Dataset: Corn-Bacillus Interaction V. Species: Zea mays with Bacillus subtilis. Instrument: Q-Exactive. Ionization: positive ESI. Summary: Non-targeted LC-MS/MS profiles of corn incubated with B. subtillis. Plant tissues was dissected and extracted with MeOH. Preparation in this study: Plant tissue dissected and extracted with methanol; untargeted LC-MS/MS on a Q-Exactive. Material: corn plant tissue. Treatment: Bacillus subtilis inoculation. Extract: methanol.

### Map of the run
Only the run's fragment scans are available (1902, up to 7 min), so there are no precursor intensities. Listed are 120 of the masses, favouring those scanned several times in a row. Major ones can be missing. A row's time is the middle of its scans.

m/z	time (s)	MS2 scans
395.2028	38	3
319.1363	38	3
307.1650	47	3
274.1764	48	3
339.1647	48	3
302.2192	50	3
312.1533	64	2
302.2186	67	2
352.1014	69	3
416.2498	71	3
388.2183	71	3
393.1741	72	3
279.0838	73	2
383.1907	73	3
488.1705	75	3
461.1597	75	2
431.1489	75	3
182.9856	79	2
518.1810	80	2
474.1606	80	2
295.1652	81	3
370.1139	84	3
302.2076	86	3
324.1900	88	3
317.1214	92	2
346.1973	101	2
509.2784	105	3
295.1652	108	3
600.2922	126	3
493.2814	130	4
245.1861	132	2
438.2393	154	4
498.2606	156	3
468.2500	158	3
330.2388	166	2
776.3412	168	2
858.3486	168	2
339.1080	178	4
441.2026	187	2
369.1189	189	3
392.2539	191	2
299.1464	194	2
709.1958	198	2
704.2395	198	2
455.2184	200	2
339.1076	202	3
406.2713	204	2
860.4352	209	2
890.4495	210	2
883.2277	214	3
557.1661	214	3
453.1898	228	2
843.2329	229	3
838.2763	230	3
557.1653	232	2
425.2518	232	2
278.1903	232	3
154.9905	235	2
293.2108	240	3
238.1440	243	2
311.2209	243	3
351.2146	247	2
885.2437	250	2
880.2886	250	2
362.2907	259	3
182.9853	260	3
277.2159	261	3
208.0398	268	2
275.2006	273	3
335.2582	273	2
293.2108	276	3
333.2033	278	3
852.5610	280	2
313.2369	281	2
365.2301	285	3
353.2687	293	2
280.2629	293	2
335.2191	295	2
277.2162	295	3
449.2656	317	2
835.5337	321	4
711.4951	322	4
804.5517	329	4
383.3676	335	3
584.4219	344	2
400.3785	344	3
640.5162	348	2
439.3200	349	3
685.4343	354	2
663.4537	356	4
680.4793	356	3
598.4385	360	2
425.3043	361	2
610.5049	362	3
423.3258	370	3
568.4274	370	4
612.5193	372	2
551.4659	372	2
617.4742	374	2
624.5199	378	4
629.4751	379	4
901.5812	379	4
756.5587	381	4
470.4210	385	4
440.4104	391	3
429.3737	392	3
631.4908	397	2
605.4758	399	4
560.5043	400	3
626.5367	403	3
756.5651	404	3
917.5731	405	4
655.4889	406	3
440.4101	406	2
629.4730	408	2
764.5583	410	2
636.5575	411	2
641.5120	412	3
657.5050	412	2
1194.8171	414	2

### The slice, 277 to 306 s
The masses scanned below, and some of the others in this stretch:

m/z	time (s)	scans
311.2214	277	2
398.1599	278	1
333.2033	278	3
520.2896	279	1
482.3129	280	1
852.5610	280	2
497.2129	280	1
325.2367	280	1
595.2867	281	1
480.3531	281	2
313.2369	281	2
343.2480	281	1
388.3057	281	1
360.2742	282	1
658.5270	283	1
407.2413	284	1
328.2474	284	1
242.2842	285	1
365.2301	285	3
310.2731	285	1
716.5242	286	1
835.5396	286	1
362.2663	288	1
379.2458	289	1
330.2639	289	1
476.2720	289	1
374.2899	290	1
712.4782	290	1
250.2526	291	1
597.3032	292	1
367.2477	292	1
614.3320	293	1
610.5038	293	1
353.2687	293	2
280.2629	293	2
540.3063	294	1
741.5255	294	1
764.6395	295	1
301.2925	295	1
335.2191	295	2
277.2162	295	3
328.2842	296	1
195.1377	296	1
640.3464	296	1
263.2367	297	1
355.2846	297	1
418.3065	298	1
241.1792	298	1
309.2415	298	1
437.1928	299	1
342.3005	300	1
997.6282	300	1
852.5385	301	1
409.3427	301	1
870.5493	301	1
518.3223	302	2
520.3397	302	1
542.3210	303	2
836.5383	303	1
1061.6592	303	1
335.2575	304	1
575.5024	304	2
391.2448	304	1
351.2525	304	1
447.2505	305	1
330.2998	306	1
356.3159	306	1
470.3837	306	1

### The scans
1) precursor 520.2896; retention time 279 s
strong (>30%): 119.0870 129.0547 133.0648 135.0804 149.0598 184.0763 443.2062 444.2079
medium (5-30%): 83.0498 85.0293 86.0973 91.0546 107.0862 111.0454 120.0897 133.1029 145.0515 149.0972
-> By mass alone: 107.0862 C8H11+, 91.0546 C7H7+, 86.0973 C5H12N+, 85.0293 C4H5O2+, 83.0498 C5H7O+. No confident formula. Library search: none.

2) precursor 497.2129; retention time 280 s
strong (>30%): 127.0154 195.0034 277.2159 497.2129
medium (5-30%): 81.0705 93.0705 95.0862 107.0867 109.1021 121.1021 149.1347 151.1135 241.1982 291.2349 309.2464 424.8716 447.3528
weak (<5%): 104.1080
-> Best ion formula, uncertain: C26H34NaO8+. A better scan would help confirm this. Estimated probability 0.86.
Fragment ions:
  81.0705 = C6H9+
  93.0705 = C7H9+
  95.0862 = C7H11+
  109.1021 = C8H13+
  121.1021 = C9H13+
  127.0154 = C7H4NaO+
  277.2159 = C18H29O2+
  497.2129 = precursor

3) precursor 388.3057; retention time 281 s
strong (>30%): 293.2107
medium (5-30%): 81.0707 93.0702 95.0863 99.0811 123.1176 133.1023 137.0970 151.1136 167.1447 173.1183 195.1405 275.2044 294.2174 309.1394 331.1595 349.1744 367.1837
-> Best ion formula, uncertain: C21H42NO5+. Estimated probability 0.53.
Fragment ions:
  81.0707 = C6H9+
  93.0702 = C7H9+
  95.0863 = C7H11+
  99.0811 = C6H11O+
  123.1176 = C9H15+
  133.1023 = C10H13+
  137.0970 = C9H13O+
  173.1183 = C9H17O3+
  293.2107 = C18H29O3+
  294.2174 = C18H30O3+•

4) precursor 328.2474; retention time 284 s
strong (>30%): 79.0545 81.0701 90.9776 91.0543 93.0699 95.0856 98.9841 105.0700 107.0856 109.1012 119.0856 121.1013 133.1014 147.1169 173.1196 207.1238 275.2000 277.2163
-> The ion is C18H34NO4+. Estimated probability 1.00.
Fragment ions:
  79.0545 = C6H7+
  81.0701 = C6H9+
  91.0543 = C7H7+
  93.0699 = C7H9+
  95.0856 = C7H11+
  105.0700 = C8H9+
  107.0856 = C8H11+
  109.1012 = C8H13+
  119.0856 = C9H11+
  121.1013 = C9H13+
  133.1014 = C10H13+
  147.1169 = C11H15+
  173.1196 = C12H15N+•
  275.2000 = C18H27O2+ (loss of 2 H2O + NH3)

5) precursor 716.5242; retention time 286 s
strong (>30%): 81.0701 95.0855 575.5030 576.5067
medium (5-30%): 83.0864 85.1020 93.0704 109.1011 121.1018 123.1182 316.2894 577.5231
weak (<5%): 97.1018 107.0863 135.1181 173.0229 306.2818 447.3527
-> PE 34:2, C39H74NO8P, [M+H]+; phosphatidylethanolamine by its class-specific fragments. Only the total of carbons and double bonds is known.
Fragment ions:
  81.0701 = C6H9+
  83.0864 = C6H11+
  85.1020 = C6H13+
  93.0704 = C7H9+
  95.0855 = C7H11+
  97.1018 = C7H13+
  107.0863 = C8H11+
  109.1011 = C8H13+
  121.1018 = C9H13+
  575.5030 = C37H67O4+ (loss of C2H8NO4P)

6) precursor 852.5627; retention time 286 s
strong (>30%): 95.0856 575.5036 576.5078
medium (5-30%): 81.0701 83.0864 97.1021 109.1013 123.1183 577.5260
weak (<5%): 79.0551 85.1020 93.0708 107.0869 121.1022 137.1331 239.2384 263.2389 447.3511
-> Fragments are those of a phosphatidylinositol. Mass fits PI 34:2, C43H79O13P, as [M+NH4]+.
Fragment ions:
  81.0701 = C6H9+
  83.0864 = C6H11+
  95.0856 = C7H11+
  97.1021 = C7H13+
  109.1013 = C8H13+
  575.5036 = C37H67O4+

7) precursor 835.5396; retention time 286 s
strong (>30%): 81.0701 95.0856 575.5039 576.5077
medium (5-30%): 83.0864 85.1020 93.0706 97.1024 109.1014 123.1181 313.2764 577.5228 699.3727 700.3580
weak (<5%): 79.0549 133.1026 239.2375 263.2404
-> Ion C43H80O13P+, likely [M+H]+ of C43H79O13P; structure open. Estimated probability 0.96. Class: Glycerophospholipids.
Fragment ions:
  79.0549 = C6H7+
  81.0701 = C6H9+
  83.0864 = C6H11+
  85.1020 = C6H13+
  93.0706 = C7H9+
  95.0856 = C7H11+
  109.1014 = C8H13+
  239.2375 = C16H31O+
  575.5039 = C37H67O4+
  577.5228 = C37H69O4+

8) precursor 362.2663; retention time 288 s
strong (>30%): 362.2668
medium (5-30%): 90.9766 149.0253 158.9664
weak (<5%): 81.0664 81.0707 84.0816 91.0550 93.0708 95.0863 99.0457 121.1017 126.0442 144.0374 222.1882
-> By mass alone: 121.1017 C9H13+, 95.0863 C7H11+, 93.0708 C7H9+, 91.0550 C7H7+, 84.0816 C5H10N+, 81.0707 C6H9+. No confident formula. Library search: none.

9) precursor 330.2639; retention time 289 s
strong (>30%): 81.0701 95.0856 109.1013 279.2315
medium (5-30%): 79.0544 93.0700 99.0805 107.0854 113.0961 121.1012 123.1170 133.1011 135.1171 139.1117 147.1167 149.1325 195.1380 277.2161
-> Ion C18H36NO4+, likely [M+NH4]+ of C18H32O4; structure open. Estimated probability 0.95.
Fragment ions:
  79.0544 = C6H7+
  81.0701 = C6H9+
  93.0700 = C7H9+
  95.0856 = C7H11+
  99.0805 = C6H11O+
  107.0854 = C8H11+
  109.1013 = C8H13+
  113.0961 = C7H13O+
  121.1012 = C9H13+
  123.1170 = C9H15+
  133.1011 = C10H13+
  135.1171 = C10H15+
  139.1117 = C9H15O+ (loss of C9H21NO3)
  147.1167 = C11H15+
  149.1325 = C11H17+
  277.2161 = C18H29O2+ (loss of 2 H2O + NH3)

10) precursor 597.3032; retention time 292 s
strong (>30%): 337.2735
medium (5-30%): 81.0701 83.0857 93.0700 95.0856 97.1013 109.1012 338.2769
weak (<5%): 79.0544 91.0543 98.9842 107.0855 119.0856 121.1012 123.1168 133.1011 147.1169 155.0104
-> A weak lead: LPI 18:2, C27H49O12P, [M+H]+. Estimated probability 0.65.
Fragment ions:
  79.0544 = C6H7+
  81.0701 = C6H9+
  83.0857 = C6H11+
  93.0700 = C7H9+
  95.0856 = C7H11+
  97.1013 = C7H13+
  107.0855 = C8H11+
  109.1012 = C8H13+
  121.1012 = C9H13+
  123.1168 = C9H15+
  337.2735 = C21H37O3+

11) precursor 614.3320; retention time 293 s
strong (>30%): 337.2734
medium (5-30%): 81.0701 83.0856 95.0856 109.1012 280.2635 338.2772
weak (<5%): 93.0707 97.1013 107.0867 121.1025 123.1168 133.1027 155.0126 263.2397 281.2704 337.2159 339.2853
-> Comes out with scan 10, and together they fit one molecule, C27H49O12P, as [M+H]+ there and [M+NH4]+ here. A weak lead: LPI 18:2, C27H49O12P, [M+NH4]+. Estimated probability 0.59.
Fragment ions:
  81.0701 = C6H9+
  83.0856 = C6H11+
  93.0707 = C7H9+
  95.0856 = C7H11+
  97.1013 = C7H13+
  109.1012 = C8H13+
  123.1168 = C9H15+
  280.2635 = C18H34NO+
  337.2734 = C21H37O3+

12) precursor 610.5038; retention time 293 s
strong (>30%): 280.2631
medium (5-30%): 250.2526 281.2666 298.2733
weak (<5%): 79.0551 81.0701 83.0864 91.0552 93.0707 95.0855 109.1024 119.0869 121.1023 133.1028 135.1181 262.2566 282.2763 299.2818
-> A weak lead: Cer 36:3;O5, C36H67NO6, [M+H]+. Estimated probability 0.65.
Fragment ions:
  81.0701 = C6H9+
  95.0855 = C7H11+
  250.2526 = C17H32N+
  280.2631 = C18H34NO+
  298.2733 = C18H36NO2+

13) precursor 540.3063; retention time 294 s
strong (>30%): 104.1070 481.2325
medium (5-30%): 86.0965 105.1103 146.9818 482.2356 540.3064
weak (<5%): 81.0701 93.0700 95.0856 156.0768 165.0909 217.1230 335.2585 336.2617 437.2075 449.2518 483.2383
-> Ion C26H48NNaO7P+, likely [M+Na]+ of C26H48NO7P; structure open. Estimated probability 0.99.
Fragment ions:
  86.0965 = C5H12N+
  104.1070 = C5H14NO+
  146.9818 = C2H5NaO4P+
  481.2325 = C23H39NaO7P+ (loss of C3H9N)
  540.3064 = precursor

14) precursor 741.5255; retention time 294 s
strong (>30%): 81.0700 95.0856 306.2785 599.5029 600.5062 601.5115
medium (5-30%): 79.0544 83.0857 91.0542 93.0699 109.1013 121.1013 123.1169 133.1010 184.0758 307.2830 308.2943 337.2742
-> The ion is C41H75NO8P+. Estimated probability 0.94. Class: Glycerophospholipids. The selected precursor is its M+1 isotope peak.

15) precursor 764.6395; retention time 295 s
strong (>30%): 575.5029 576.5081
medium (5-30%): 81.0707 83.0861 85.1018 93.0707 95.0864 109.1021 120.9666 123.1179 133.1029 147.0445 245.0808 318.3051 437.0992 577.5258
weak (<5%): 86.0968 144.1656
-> By mass alone: 109.1021 C8H13+, 95.0864 C7H11+, 93.0707 C7H9+, 85.1018 C6H13+, 83.0861 C6H11+, 81.0707 C6H9+. No confident formula. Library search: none.

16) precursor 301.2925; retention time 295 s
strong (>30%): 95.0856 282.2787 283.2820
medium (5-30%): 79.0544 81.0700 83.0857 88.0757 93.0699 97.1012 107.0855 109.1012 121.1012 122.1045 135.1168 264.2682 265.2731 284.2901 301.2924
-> Ion C18H38NO2+, likely [M+H]+ of C18H37NO2; structure open. The selected precursor is its M+1 isotope peak. Estimated probability 0.89.

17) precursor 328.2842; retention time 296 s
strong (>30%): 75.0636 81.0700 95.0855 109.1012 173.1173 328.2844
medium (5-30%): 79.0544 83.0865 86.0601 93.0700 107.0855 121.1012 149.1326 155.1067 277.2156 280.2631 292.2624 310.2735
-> The ion is C19H38NO3+. A better scan would help confirm this. Estimated probability 0.97.
Fragment ions:
  79.0544 = C6H7+
  81.0700 = C6H9+
  83.0865 = C6H11+
  86.0601 = C4H8NO+
  93.0700 = C7H9+
  95.0855 = C7H11+
  107.0855 = C8H11+
  109.1012 = C8H13+
  121.1012 = C9H13+
  149.1326 = C11H17+
  155.1067 = C9H15O2+ (loss of C10H23NO)
  173.1173 = C9H17O3+ (loss of C10H21N)
  280.2631 = C18H34NO+ (loss of CH4O2)
  292.2624 = C19H34NO+ (loss of 2 H2O)
  310.2735 = C19H36NO2+ (loss of H2O)
  328.2844 = precursor

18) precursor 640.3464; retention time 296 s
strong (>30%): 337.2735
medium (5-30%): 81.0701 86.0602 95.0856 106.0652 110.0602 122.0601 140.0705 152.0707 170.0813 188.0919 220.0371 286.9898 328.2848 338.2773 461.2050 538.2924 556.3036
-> [M+H]+ of C29H54NO12P; a weak lead is CCCCCC=CCC=CCCCCCCCC(=O)OCC(O)COP(=O)(O)OCCNCC1(O)OCC(O)C(O)C1O or something close to it. Estimated probability 0.51. Class: Glycerophospholipids.
Structure candidates for C29H54NO12P [M+H]+, most likely first:
  CCCCCC=CCC=CCCCCCCCC(=O)OCC(O)COP(=O)(O)OCCNCC1(O)OCC(O)C(O)C1O: 0.44
  CCCCCC=CCC=CCCCCCCCC(=O)OC(CO)COP(=O)(O)OCCNCC1(O)OCC(O)C(O)C1O: 0.27
  Hexosyl LPE 18:2, CCCCCC=CCC=CCCCCCCCC(=O)OC(CO)COP(=O)(O)OCCNC1OC(CO)C(O)C(O)C1O: 0.06
  not listed: 0.23
Fragment ions:
  81.0701 = C6H9+
  86.0602 = C4H8NO+
  95.0856 = C7H11+
  106.0652 = C7H8N+
  110.0602 = C6H8NO+
  122.0601 = C7H8NO+
  140.0705 = C7H10NO2+
  152.0707 = C8H10NO2+
  170.0813 = C8H12NO3+
  188.0919 = C8H14NO4+
  220.0371 = C7H11NO5P+
  328.2848 = C19H38NO3+
  337.2735 = C21H37O3+
  538.2924 = C28H45NO7P+
  556.3036 = C28H47NO8P+

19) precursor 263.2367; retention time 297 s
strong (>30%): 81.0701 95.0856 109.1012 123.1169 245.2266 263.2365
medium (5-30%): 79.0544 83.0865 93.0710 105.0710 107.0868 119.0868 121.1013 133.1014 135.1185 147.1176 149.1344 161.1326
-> The ion is C18H31O+. Estimated probability 1.00. Class: Fatty Acyls.
Fragment ions:
  79.0544 = C6H7+ (loss of C12H24O)
  81.0701 = C6H9+ (loss of C12H22O)
  83.0865 = C6H11+ (loss of C12H20O)
  95.0856 = C7H11+ (loss of C11H20O)
  109.1012 = C8H13+ (loss of C10H18O)
  121.1013 = C9H13+ (loss of C9H18O)
  123.1169 = C9H15+ (loss of C9H16O)
  133.1014 = C10H13+ (loss of C8H18O)
  147.1176 = C11H15+ (loss of C7H16O)
  161.1326 = C12H17+ (loss of C6H14O)
  245.2266 = C18H29+ (loss of H2O)
  263.2365 = precursor

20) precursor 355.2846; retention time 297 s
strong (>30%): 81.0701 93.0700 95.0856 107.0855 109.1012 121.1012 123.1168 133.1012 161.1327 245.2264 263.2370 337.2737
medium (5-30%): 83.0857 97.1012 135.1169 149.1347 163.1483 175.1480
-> Ion C21H39O4+, likely [M+H]+ of C21H38O4; structure open. Estimated probability 0.95.
Fragment ions:
  81.0701 = C6H9+
  83.0857 = C6H11+
  93.0700 = C7H9+
  95.0856 = C7H11+
  97.1012 = C7H13+
  107.0855 = C8H11+
  109.1012 = C8H13+
  121.1012 = C9H13+
  123.1168 = C9H15+
  133.1012 = C10H13+
  135.1169 = C10H15+
  161.1327 = C12H17+
  163.1483 = C12H19+ (loss of C9H20O4)
  175.1480 = C13H19+
  245.2264 = C18H29+
  263.2370 = C18H31O+ (loss of C3H8O3)
  337.2737 = C21H37O3+ (loss of H2O)

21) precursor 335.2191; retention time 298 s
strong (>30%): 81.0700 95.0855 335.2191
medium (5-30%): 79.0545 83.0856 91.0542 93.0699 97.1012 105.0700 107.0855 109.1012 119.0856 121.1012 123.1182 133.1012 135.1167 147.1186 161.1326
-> Ion C18H32NaO4+, likely [M+Na]+ of C18H32O4; structure open. Estimated probability 0.89.
Fragment ions:
  79.0545 = C6H7+
  81.0700 = C6H9+
  83.0856 = C6H11+
  91.0542 = C7H7+
  93.0699 = C7H9+
  95.0855 = C7H11+
  97.1012 = C7H13+
  105.0700 = C8H9+
  107.0855 = C8H11+
  109.1012 = C8H13+
  119.0856 = C9H11+
  121.1012 = C9H13+
  133.1012 = C10H13+
  135.1167 = C10H15+
  161.1326 = C12H17+
  335.2191 = precursor

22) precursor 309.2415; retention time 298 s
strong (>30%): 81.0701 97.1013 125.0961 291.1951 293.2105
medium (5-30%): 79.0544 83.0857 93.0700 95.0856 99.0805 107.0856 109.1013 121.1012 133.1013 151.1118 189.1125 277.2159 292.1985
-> Best ion formula, uncertain: C19H33O3+. Estimated probability 0.67.
Fragment ions:
  79.0544 = C6H7+
  81.0701 = C6H9+
  83.0857 = C6H11+
  93.0700 = C7H9+
  95.0856 = C7H11+
  97.1013 = C7H13+
  99.0805 = C6H11O+
  107.0856 = C8H11+
  109.1013 = C8H13+
  121.1012 = C9H13+ (loss of C10H20O3)
  125.0961 = C8H13O+ (loss of C11H20O2)
  133.1013 = C10H13+ (loss of C9H20O3)
  151.1118 = C10H15O+ (loss of C9H18O2)
  277.2159 = C18H29O2+ (loss of CH4O)
  293.2105 = C18H29O3+ (loss of CH4)

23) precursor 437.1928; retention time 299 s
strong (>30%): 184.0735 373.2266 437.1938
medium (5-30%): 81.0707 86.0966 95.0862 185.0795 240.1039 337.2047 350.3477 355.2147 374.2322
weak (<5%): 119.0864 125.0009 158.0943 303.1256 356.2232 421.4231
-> By mass alone: 95.0862 C7H11+, 86.0966 C5H12N+, 81.0707 C6H9+. No confident formula. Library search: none.

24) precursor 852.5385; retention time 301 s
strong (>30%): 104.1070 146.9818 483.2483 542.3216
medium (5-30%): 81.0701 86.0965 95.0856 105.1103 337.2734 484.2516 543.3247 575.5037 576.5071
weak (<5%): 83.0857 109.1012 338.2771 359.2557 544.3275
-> Best ion formula, uncertain: C44H80NNaO11P+. A better scan would help confirm this. Estimated probability 0.76.
Fragment ions:
  81.0701 = C6H9+
  86.0965 = C5H12N+
  95.0856 = C7H11+
  104.1070 = C5H14NO+
  109.1012 = C8H13+
  146.9818 = C2H5NaO4P+

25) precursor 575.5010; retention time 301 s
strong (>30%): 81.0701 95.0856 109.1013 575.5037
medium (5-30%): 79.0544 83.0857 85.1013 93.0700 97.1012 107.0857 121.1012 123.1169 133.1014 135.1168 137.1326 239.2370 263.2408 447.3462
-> Best ion formula, uncertain: C37H67O4+. A better scan would help confirm this. Estimated probability 0.76.
Fragment ions:
  79.0544 = C6H7+
  81.0701 = C6H9+
  83.0857 = C6H11+
  85.1013 = C6H13+
  93.0700 = C7H9+
  95.0856 = C7H11+
  97.1012 = C7H13+
  107.0857 = C8H11+
  109.1013 = C8H13+
  121.1012 = C9H13+
  123.1169 = C9H15+
  133.1014 = C10H13+
  135.1168 = C10H15+
  137.1326 = C10H17+
  239.2370 = C16H31O+
  447.3462 = C28H47O4+ (loss of C9H20)
  575.5037 = precursor

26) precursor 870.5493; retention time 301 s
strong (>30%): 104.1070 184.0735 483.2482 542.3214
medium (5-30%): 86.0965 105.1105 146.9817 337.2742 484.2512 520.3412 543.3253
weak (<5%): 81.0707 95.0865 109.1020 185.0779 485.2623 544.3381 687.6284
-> By mass alone: 104.1070 C5H14NO+, 86.0965 C5H12N+. No confident formula. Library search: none.

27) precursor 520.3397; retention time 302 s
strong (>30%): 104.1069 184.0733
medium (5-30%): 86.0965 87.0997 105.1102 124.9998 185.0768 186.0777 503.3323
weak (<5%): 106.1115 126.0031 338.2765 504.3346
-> Level 3: LPC 18:2 | C26H50NO7P | [M+H]+.
Fragment ions:
  86.0965 = C5H12N+
  104.1069 = C5H14NO+
  124.9998 = C2H6O4P+
  184.0733 = C5H15NO4P+

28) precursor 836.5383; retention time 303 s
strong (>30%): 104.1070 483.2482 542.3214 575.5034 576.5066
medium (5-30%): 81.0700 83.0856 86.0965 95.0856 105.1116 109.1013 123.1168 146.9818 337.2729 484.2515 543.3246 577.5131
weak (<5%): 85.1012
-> By mass alone: 123.1168 C9H15+, 109.1013 C8H13+, 104.1070 C5H14NO+, 95.0856 C7H11+, 86.0965 C5H12N+, 83.0856 C6H11+, 81.0700 C6H9+. No confident formula. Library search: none.

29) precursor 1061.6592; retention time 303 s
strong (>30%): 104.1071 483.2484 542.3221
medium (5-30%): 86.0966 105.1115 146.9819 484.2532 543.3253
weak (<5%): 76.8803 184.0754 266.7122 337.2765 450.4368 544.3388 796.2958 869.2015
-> Comes out with scan 27, and the two masses fit one molecule, C26H50NO7P, as [M+H]+ there and [2M+Na]+ here. Probably LPC 18:2, C26H50NO7P, as [2M+Na]+. This ion alone may not settle the call. Estimated probability 0.78.
Fragment ions:
  86.0966 = C5H12N+
  104.1071 = C5H14NO+
  146.9819 = C2H5NaO4P+
  184.0754 = C12H10NO+

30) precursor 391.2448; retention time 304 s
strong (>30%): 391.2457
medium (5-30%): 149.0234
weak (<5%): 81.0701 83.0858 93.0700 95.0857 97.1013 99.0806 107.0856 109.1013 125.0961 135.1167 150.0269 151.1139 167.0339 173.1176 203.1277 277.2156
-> Best ion formula, uncertain: C21H36NaO5+. Estimated probability 0.69.
Fragment ions:
  81.0701 = C6H9+
  83.0858 = C6H11+
  93.0700 = C7H9+
  95.0857 = C7H11+
  97.1013 = C7H13+
  99.0806 = C6H11O+
  107.0856 = C8H11+
  109.1013 = C8H13+
  125.0961 = C8H13O+
  135.1167 = C10H15+
  149.0234 = C8H5O3+
  167.0339 = C8H7O4+
  173.1176 = C9H17O3+
  203.1277 = C10H19O4+ (loss of C11H17NaO)
  391.2457 = precursor

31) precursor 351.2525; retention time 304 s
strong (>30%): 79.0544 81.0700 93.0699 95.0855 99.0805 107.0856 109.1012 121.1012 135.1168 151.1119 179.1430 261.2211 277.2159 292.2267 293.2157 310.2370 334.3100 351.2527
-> Ion C21H35O4+, likely [M+H]+ of C21H34O4; structure open. Estimated probability 0.92.
Fragment ions:
  79.0544 = C6H7+
  81.0700 = C6H9+
  93.0699 = C7H9+
  95.0855 = C7H11+
  99.0805 = C6H11O+
  107.0856 = C8H11+
  109.1012 = C8H13+
  121.1012 = C9H13+
  135.1168 = C10H15+
  151.1119 = C10H15O+
  179.1430 = C12H19O+ (loss of C9H16O3)
  261.2211 = C18H29O+ (loss of C3H6O3)
  277.2159 = C18H29O2+ (loss of C3H6O2)
  351.2527 = precursor

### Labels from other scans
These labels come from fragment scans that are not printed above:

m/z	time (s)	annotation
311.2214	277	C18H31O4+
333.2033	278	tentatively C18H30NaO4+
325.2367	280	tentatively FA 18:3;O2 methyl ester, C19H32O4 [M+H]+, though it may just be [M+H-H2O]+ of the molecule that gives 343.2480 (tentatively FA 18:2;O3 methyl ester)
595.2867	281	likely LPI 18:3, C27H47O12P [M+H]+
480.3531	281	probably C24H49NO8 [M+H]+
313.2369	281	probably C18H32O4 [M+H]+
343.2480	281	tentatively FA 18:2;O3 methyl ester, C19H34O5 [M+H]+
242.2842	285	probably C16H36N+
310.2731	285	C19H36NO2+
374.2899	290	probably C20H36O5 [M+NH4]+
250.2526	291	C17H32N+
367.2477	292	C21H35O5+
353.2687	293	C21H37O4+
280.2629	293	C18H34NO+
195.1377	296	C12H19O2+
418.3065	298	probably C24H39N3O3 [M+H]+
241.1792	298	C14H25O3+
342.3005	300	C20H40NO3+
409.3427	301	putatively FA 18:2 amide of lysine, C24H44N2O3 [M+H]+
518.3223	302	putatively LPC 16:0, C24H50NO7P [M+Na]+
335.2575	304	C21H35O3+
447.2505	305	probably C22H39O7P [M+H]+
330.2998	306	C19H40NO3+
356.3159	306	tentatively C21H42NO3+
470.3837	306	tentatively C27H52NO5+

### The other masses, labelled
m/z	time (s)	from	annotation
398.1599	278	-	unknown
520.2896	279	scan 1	unknown
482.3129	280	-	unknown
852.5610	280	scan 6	PI 34:2, C43H79O13P [M+NH4]+
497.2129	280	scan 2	tentatively C26H34NaO8+
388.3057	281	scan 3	tentatively C21H42NO5+
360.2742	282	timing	probably [M+NH4]+ of the molecule that gives 343.2480 (tentatively FA 18:2;O3 methyl ester)
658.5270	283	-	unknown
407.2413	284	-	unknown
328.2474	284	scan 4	C18H34NO4+
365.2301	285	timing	probably [M+Na]+ of the molecule that gives 343.2480 (tentatively FA 18:2;O3 methyl ester)
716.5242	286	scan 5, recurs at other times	PE 34:2, C39H74NO8P [M+H]+ (perhaps background, or a peak's tail)
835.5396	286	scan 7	probably C43H79O13P [M+H]+
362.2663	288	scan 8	unknown
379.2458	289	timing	probably [M+Na]+ of the molecule that gives 374.2899 (C20H36O5)
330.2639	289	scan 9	probably C18H32O4 [M+NH4]+
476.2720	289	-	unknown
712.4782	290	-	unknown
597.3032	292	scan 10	tentatively LPI 18:2, C27H49O12P [M+H]+
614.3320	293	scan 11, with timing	probably [M+NH4]+ of the molecule that gives 597.3032 (tentatively LPI 18:2)
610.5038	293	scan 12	tentatively Cer 36:3;O5, C36H67NO6 [M+H]+
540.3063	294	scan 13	probably C26H48NO7P [M+Na]+
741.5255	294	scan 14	perhaps an isotope peak of C41H75NO8P+
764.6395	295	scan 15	unknown
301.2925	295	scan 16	perhaps an isotope peak of C18H38NO2+
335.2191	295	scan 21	probably C18H32O4 [M+Na]+
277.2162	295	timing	probably [M+H-2H2O]+ of the molecule that gives 335.2191 (C18H32O4)
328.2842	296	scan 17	probably C19H38NO3+
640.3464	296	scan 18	tentatively CCCCCC=CCC=CCCCCCCCC(=O)OCC(O)COP(=O)(O)OCCNCC1(O)OCC(O)C(O)C1O or an isomer, C29H54NO12P [M+H]+
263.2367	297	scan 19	C18H31O+
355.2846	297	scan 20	probably C21H38O4 [M+H]+
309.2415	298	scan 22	tentatively C19H33O3+
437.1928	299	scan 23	unknown
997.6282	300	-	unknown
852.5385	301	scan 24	tentatively C44H80NNaO11P+
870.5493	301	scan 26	unknown
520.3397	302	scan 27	LPC 18:2, C26H50NO7P [M+H]+
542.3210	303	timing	probably [M+Na]+ of the molecule that gives 520.3397 (LPC 18:2)
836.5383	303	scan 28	unknown
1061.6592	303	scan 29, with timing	probably [2M+Na]+ of the molecule that gives 520.3397 (LPC 18:2)
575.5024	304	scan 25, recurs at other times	tentatively C37H67O4+ (perhaps background, or a peak's tail)
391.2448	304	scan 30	tentatively C21H36NaO5+
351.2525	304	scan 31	probably C21H34O4 [M+H]+

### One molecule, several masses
- At 281 s, 3 masses probably come from one molecule, tentatively FA 18:2;O3 methyl ester (C19H34O5): 343.2480 [M+H]+, 365.2301 [M+Na]+ and 360.2742 [M+NH4]+.
- At 290 s, 2 masses probably come from one molecule, C20H36O5: 374.2899 [M+NH4]+ and 379.2458 [M+Na]+.
- At 292 s, 2 masses probably come from one molecule, tentatively LPI 18:2 (C27H49O12P): 597.3032 [M+H]+ and 614.3320 [M+NH4]+.
- At 295 s, 2 masses probably come from one molecule, C18H32O4: 335.2191 [M+Na]+ and 277.2162 [M+H-2H2O]+.
- At 302 s, 3 masses probably come from one molecule, LPC 18:2 (C26H50NO7P): 520.3397 [M+H]+, 542.3210 [M+Na]+ and 1061.6592 [2M+Na]+.